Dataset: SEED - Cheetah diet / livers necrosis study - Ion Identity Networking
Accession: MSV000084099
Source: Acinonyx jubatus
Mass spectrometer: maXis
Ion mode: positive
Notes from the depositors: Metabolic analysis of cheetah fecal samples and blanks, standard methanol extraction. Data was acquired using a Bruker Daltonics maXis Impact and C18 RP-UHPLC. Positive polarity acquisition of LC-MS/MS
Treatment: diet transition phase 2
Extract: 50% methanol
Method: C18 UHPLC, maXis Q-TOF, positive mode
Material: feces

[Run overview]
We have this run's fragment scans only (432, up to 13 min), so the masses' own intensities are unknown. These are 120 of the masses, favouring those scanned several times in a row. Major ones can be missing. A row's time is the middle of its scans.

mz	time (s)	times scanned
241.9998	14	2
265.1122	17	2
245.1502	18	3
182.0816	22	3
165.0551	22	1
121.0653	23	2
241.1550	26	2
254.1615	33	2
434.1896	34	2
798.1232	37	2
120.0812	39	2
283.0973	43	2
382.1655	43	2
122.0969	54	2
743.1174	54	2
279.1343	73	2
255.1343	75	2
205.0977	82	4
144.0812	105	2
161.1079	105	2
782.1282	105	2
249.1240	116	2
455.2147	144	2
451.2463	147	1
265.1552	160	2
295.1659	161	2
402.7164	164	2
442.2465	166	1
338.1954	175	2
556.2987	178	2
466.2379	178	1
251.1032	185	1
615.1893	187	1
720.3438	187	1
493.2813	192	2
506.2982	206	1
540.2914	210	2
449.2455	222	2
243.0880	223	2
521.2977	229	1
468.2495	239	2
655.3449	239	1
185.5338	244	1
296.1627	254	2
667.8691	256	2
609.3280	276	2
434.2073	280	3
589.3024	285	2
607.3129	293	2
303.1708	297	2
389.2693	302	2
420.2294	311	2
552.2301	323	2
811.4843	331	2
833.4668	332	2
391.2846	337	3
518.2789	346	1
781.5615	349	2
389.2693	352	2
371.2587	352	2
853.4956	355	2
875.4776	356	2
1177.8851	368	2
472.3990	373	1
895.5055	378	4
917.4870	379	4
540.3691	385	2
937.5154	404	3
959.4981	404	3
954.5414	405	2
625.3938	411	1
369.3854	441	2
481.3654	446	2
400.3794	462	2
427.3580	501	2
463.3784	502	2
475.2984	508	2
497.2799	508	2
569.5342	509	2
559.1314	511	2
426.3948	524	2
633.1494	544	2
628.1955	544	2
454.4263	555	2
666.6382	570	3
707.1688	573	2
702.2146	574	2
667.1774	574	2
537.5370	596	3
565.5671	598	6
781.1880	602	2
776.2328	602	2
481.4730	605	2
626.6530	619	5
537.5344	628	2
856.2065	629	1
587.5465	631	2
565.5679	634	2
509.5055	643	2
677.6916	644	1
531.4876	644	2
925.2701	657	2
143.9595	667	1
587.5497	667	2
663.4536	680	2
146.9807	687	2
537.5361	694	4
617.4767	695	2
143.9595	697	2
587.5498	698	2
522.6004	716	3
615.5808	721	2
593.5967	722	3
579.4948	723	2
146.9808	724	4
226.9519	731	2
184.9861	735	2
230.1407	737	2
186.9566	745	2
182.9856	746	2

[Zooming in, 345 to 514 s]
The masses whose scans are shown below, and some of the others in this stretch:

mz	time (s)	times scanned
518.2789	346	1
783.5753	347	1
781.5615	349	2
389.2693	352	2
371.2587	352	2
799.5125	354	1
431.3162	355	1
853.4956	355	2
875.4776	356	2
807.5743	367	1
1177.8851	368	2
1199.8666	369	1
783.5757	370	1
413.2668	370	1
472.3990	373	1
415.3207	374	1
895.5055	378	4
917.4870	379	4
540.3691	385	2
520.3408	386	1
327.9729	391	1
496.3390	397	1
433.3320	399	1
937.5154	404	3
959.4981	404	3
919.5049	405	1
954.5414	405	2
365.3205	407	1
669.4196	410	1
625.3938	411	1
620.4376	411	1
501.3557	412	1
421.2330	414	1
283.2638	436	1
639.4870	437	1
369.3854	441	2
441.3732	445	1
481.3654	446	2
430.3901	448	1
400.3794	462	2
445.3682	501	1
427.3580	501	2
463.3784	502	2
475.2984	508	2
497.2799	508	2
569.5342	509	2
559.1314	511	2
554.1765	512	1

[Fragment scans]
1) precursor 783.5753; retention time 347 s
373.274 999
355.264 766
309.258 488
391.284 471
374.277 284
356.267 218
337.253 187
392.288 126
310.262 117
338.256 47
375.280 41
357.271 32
[M+H]+ of C48H78O8; a weak lead is CC(CCC(=O)O)C1CCC2C3C(O)CC4CC(OC(=O)CCC(C)C5CCC6C7C(O)CC8CC(O)CCC8(C)C7CC(O)C56C)CCC4(C)C3CCC12C or something close to it. This scan alone may not settle the call.
Structure candidates for C48H78O8 [M+H]+, most likely first:
CC(CCC(=O)O)C1CCC2C3C(O)CC4CC(OC(=O)CCC(C)C5CCC6C7C(O)CC8CC(O)CCC8(C)C7CC(O)C56C)CCC4(C)C3CCC12C: 0.27
CC(CCC(=O)OC1CCC2(C)C(C1)CC(O)C1C2CC(O)C2(C)C(C(C)CCC(=O)O)CCC12)C1CCC2C3CCC4CC(O)CCC4(C)C3CC(O)C12C: 0.07
CC(CCC(=O)OC1CCC2(C)C(C1)CC(O)C1C2CC(O)C2(C)C(C(C)CCC(=O)O)CCC12)C1CCC2C3C(O)CC4CC(O)CCC4(C)C3CCC12C: 0.05
something else: 0.61
Peak assignments:
391.284 C24H39O4+
373.274 C24H37O3+
355.264 C24H35O2+
337.253 C24H33O+
309.258 C23H33+

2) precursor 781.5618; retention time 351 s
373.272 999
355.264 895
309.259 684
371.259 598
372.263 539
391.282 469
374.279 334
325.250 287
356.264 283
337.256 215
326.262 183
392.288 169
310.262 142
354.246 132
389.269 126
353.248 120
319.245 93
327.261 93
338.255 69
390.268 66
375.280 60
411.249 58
Composition C48H77O8+; not identified further.

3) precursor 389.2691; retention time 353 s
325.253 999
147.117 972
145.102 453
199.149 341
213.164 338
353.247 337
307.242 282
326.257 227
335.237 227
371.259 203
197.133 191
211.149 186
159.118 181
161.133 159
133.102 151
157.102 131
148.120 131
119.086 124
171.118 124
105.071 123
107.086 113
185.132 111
[M+H]+ of C24H36O4; best candidate, uncertain: 3,12-Diketocholanic acid, CC(CCC(=O)O)C1CCC2C3CCC4CC(=O)CCC4(C)C3CC(=O)C12C. Likely class: Steroids and steroid derivatives.
Structure candidates for C24H36O4 [M+H]+, most likely first:
3,12-Diketocholanic acid, CC(CCC(=O)O)C1CCC2C3CCC4CC(=O)CCC4(C)C3CC(=O)C12C: 0.69
7,12-Dioxo-5beta-cholan-24-oic acid, CC(CCC(=O)O)C1CCC2C3C(=O)CC4CCCCC4(C)C3CC(=O)C12C: 0.03
something else: 0.28
Peak assignments:
371.259 C24H35O3+ (loss of H2O)
353.247 C24H33O2+ (loss of 2 H2O)
335.237 C24H31O+ (loss of 3 H2O)
325.253 C23H33O+ (loss of CH2O2 + H2O)
307.242 C23H31+
213.164 C16H21+
211.149 C16H19+
199.149 C15H19+
197.133 C15H17+
185.132 C14H17+
171.118 C13H15+
161.133 C12H17+
159.118 C12H15+
157.102 C12H13+
147.117 C11H15+
145.102 C11H13+
133.102 C10H13+
119.086 C9H11+
107.086 C8H11+
105.071 C8H9+

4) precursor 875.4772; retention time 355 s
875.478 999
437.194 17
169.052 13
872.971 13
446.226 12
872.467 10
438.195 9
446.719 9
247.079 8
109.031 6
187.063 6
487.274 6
Tentative composition C45H72NaO15+. This scan alone may not settle the call.

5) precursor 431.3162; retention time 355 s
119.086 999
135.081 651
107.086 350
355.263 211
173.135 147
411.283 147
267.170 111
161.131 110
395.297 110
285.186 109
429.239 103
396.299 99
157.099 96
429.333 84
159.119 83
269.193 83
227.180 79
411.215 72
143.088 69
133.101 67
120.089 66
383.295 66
Composition C27H43O4+; not identified further. This scan alone may not settle the call.
Structure candidates, most likely first:
CC(CCCC(C)C1CCC2C3C(O)CC4CC(O)C(O)CC4(C)C3CC(O)C12C)C(=O)O as [M+H-2H2O]+: 0.12
CC1=C(CCC(C)CO)OC2CC3C4CCC5CC(O)CCC5(C)C4CC(=O)C3(C)C12 as [M+H]+: 0.05
something else: 0.83
Peak assignments:
395.297 C27H39O2+ (loss of 2 H2O)
383.295 C26H39O2+ (loss of CH4O2)
355.263 C24H35O2+ (loss of C3H8O2)
285.186 C19H25O2+
227.180 C17H23+
135.081 C9H11O+
119.086 C9H11+
107.086 C8H11+

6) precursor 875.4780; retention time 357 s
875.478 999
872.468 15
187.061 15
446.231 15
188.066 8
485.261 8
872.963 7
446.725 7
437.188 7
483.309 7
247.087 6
Tentative composition C45H72NaO15+. This scan alone may not settle the call.
Peak assignments:
875.478 C45H72NaO15+ precursor
485.261 C21H41O12+
483.309 C28H44NaO5+
187.061 C8H11O5+

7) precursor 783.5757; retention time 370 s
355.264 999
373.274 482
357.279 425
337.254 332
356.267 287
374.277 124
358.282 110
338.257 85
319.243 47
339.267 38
[M+H]+ of C48H78O8; a weak lead is CC(CCC(=O)O)C1CCC2C3C(O)CC4CC(OC(=O)CCC(C)C5CCC6C7C(O)CC8CC(O)CCC8(C)C7CC(O)C56C)CCC4(C)C3CCC12C or something close to it.
Structure candidates for C48H78O8 [M+H]+, most likely first:
CC(CCC(=O)O)C1CCC2C3C(O)CC4CC(OC(=O)CCC(C)C5CCC6C7C(O)CC8CC(O)CCC8(C)C7CC(O)C56C)CCC4(C)C3CCC12C: 0.42
CC(CCC(=O)OC1CCC2(C)C(C1)CC(O)C1C2CC(O)C2(C)C(C(C)CCC(=O)O)CCC12)C1CCC2C3CCC4CC(O)CCC4(C)C3CC(O)C12C: 0.12
CC(CCC(=O)OC1CCC2(C)C(C1)CC(O)C1C2CC(O)C2(C)C(C(C)CCC(=O)O)CCC12)C1CCC2C3C(O)CC4CC(O)CCC4(C)C3CCC12C: 0.07
something else: 0.39
Peak assignments:
373.274 C24H37O3+
357.279 C24H37O2+
355.264 C24H35O2+
337.254 C24H33O+
319.243 C24H31+

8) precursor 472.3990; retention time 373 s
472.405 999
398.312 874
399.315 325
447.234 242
Tentative composition C27H54NO5+. This scan alone may not settle the call.

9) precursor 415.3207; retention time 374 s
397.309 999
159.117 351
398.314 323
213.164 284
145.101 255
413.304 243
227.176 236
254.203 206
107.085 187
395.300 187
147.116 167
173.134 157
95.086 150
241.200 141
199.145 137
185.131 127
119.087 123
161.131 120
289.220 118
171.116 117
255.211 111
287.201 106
Tentative composition C27H43O3+. May be an in-source fragment.

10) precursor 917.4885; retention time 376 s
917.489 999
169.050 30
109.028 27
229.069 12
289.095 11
Tentative composition C47H74NaO16+. This scan alone may not settle the call.
Peak assignments:
917.489 C47H74NaO16+ precursor
229.069 C8H14NaO6+
169.050 C8H9O4+
109.028 C6H5O2+

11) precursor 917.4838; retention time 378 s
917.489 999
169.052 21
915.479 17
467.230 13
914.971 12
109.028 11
Tentative composition C47H74NaO16+. This scan alone may not settle the call.

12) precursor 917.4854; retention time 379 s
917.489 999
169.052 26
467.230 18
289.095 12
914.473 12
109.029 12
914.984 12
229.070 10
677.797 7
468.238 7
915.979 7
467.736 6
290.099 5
Tentative composition C47H74NaO16+. This scan alone may not settle the call.

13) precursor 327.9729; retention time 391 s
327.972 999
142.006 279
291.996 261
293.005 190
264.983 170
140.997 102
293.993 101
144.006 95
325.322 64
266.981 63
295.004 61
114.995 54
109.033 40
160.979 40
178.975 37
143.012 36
C9H6Cl2F6NO+; most likely C9H5Cl2F6NO as [M+H]+. No structure assigned.
Structure candidates for C9H5Cl2F6NO [M+H]+, most likely first:
2,5-dichloro-4-(1,1,2,3,3,3-hexafluoropropoxy)aniline, Nc1cc(Cl)c(OC(F)(F)C(F)C(F)(F)F)cc1Cl: 0.48
Nc1c(Cl)cc(OC(F)(F)C(F)C(F)(F)F)cc1Cl (in silico): 0.03
something else: 0.49
Peak assignments:
327.972 C9H6Cl2F6NO+ precursor
293.005 C9H6ClF6NO+•
291.996 C9H5ClF6NO+ (loss of HCl)
178.975 C6HClF3N+•
144.006 C6HF3N+
142.006 C6H5ClNO+
114.995 C5H4ClO+

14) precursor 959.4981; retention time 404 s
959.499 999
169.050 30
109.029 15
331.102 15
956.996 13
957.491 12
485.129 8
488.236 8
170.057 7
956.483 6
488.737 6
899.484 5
Tentative composition C49H76NaO17+. This scan alone may not settle the call.
Peak assignments:
959.499 C49H76NaO17+ precursor
170.057 C8H10O4+•
169.050 C8H9O4+
109.029 C6H5O2+

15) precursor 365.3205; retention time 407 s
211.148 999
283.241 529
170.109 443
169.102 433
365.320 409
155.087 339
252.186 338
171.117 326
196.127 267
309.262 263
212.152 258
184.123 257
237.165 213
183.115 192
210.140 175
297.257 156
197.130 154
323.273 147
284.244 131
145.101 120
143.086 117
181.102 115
Tentative composition C27H41+.
Structure candidates, most likely first:
Cc1cc2c(c3c1C(C(C)CCCC(C)C)CC3)CCC1CC(O)CCC21C as [M+H-H2O]+: 0.09
Cc1c2c(cc3c1CCC1(C)C3CCC1C(C)CCCC(C)C)C=CCC2 as [M+H]+: 0.05
something else: 0.86
Peak assignments:
365.320 C27H41+ precursor
323.273 C24H35+ (loss of C3H6)
283.241 C21H31+ (loss of C6H10)
237.165 C18H21+
211.148 C16H19+
210.140 C16H18+•
181.102 C14H13+
171.117 C13H15+
170.109 C13H14+•
169.102 C13H13+
155.087 C12H11+
145.101 C11H13+
143.086 C11H11+

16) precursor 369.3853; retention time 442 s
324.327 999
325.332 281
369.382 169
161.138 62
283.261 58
Likely Stearamidopropyl dimethylamine, CCCCCCCCCCCCCCCCCC(=O)NCCCN(C)C or a close isomer (C23H48N2O, [M+H]+). Likely class: Fatty Acyls.
Peak assignments:
369.382 C23H49N2O+ precursor
324.327 C21H42NO+ (loss of C2H7N)

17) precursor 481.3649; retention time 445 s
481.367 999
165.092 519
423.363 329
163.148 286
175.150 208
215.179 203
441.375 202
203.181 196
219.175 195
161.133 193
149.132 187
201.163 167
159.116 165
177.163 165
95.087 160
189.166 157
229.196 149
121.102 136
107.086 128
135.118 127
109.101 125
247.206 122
C30H50NaO3+; most likely C30H50O3 as [M+Na]+. No structure assigned.
Peak assignments:
481.367 C30H50NaO3+ precursor
441.375 C30H49O2+ (loss of HNaO)
247.206 C17H27O+
229.196 C17H25+
219.175 C15H23O+
215.179 C16H23+
203.181 C15H23+
175.150 C13H19+
165.092 C10H13O2+
163.148 C12H19+
161.133 C12H17+
149.132 C11H17+
135.118 C10H15+
121.102 C9H13+
109.101 C8H13+
107.086 C8H11+
95.087 C7H11+

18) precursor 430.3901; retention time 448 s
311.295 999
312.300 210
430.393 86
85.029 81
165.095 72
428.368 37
Composition C25H52NO4+; not identified further. This scan alone may not settle the call.
Peak assignments:
430.393 C25H52NO4+ precursor
311.295 C20H39O2+
85.029 C4H5O2+

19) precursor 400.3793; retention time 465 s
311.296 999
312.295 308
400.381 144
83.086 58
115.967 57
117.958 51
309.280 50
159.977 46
Tentative composition C24H50NO3+. This scan alone may not settle the call.
Structure candidates for C24H50NO3 [M]+, most likely first:
2-hydroxyethyl-dimethyl-(2-octadecanoyloxyethyl)azanium, CCCCCCCCCCCCCCCCCC(=O)OCC[N+](C)(C)CCO: 0.34
something else: 0.66
Peak assignments:
400.381 C24H50NO3+ precursor
311.296 C20H39O2+ (loss of C4H11NO)
83.086 C6H11+

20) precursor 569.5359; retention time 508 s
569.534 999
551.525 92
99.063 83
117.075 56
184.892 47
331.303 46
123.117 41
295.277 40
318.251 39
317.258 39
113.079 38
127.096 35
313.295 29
Likely inorganic or metal-containing ion. This scan alone may not settle the call.

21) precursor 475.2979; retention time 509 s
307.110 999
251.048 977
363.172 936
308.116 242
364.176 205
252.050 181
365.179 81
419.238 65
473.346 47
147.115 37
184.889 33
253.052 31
C28H44O4P+; most likely C28H43O4P as [M+H]+. No structure assigned. Likely class: Organic phosphoric acids and derivatives.
Peak assignments:
419.238 C24H36O4P+ (loss of C4H8)
363.172 C20H28O4P+
307.110 C16H20O4P+
251.048 C12H12O4P+

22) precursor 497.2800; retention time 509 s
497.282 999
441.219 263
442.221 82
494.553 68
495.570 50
Appears at about the same time as scan 21, and the two masses fit one molecule, C28H43O4P, as [M+H]+ there and [M+Na]+ here. That would make the ion C28H43NaO4P+.
Peak assignments:
497.282 C28H43NaO4P+ precursor
441.219 C24H35NaO4P+ (loss of C4H8)

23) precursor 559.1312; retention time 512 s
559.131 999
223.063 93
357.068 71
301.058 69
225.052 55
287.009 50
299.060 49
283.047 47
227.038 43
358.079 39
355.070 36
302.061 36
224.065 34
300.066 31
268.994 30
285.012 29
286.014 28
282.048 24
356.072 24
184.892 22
Likely siloxane background ion. This scan alone may not settle the call.

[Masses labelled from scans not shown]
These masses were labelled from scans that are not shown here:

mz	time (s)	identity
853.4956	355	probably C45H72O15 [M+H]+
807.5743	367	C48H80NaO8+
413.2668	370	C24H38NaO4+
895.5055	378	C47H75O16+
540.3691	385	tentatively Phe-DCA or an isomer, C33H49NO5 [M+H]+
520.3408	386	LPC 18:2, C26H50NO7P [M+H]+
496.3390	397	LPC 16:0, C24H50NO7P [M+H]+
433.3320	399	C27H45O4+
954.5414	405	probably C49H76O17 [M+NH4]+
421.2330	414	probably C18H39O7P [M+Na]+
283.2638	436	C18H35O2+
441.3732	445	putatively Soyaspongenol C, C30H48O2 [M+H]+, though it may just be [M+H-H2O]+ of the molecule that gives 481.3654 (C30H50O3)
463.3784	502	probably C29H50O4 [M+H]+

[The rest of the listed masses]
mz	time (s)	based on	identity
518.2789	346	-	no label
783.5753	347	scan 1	tentatively CC(CCC(=O)O)C1CCC2C3C(O)CC4CC(OC(=O)CCC(C)C5CCC6C7C(O)CC8CC(O)CCC8(C)C7CC(O)C56C)CCC4(C)C3CCC12C or an isomer, C48H78O8 [M+H]+
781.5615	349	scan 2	probably C48H77O8+
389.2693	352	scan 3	tentatively 3,12-Diketocholanic acid, C24H36O4 [M+H]+
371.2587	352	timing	probably [M+H-H2O]+ of the molecule that gives 389.2693 (tentatively 3,12-Diketocholanic acid)
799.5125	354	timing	probably [2M+Na]+ of the molecule that gives 389.2693 (tentatively 3,12-Diketocholanic acid)
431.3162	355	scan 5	probably C27H43O4+
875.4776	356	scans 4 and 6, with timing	probably [M+Na]+ of the molecule that gives 853.4956 (C45H72O15)
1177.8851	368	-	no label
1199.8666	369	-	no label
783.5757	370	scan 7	tentatively CC(CCC(=O)O)C1CCC2C3C(O)CC4CC(OC(=O)CCC(C)C5CCC6C7C(O)CC8CC(O)CCC8(C)C7CC(O)C56C)CCC4(C)C3CCC12C or an isomer, C48H78O8 [M+H]+
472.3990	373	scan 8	tentatively C27H54NO5+
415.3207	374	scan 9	tentatively C27H43O3+
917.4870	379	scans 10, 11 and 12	tentatively C47H74NaO16+
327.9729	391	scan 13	probably C9H5Cl2F6NO [M+H]+
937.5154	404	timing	probably [M+H]+ of the molecule that gives 954.5414 (C49H76O17)
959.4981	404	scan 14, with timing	probably [M+Na]+ of the molecule that gives 954.5414 (C49H76O17)
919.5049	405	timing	probably [M+H-H2O]+ of the molecule that gives 954.5414 (C49H76O17)
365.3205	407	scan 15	tentatively C27H41+
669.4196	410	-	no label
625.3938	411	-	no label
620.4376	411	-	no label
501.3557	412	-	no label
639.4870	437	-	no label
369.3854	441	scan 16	likely Stearamidopropyl dimethylamine or an isomer, C23H48N2O [M+H]+, usually a lab contaminant
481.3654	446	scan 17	probably C30H50O3 [M+Na]+
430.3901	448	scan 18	probably C25H52NO4+
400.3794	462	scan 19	tentatively C24H50NO3+
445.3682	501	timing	probably [M+H-H2O]+ of the molecule that gives 463.3784 (C29H50O4)
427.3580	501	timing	probably [M+H-2H2O]+ of the molecule that gives 463.3784 (C29H50O4)
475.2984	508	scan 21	probably C28H43O4P [M+H]+
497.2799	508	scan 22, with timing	probably [M+Na]+ of the molecule that gives 475.2984 (C28H43O4P)
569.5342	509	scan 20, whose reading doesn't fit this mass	no label
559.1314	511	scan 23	probably a siloxane background ion
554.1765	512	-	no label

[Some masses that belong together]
- At 352 s, 3 masses probably come from one molecule, tentatively 3,12-Diketocholanic acid (C24H36O4): 389.2693 [M+H]+, 371.2587 [M+H-H2O]+ and 799.5125 [2M+Na]+.
- At 355 s, 2 masses probably come from one molecule, C45H72O15: 853.4956 [M+H]+ and 875.4776 [M+Na]+.
- At 405 s, 4 masses probably come from one molecule, C49H76O17: 954.5414 [M+NH4]+, 937.5154 [M+H]+, 959.4981 [M+Na]+ and 919.5049 [M+H-H2O]+.
- At 502 s, 3 masses probably come from one molecule, C29H50O4: 463.3784 [M+H]+, 445.3682 [M+H-H2O]+ and 427.3580 [M+H-2H2O]+.
- At 508 s, 2 masses probably come from one molecule, C28H43O4P: 475.2984 [M+H]+ and 497.2799 [M+Na]+.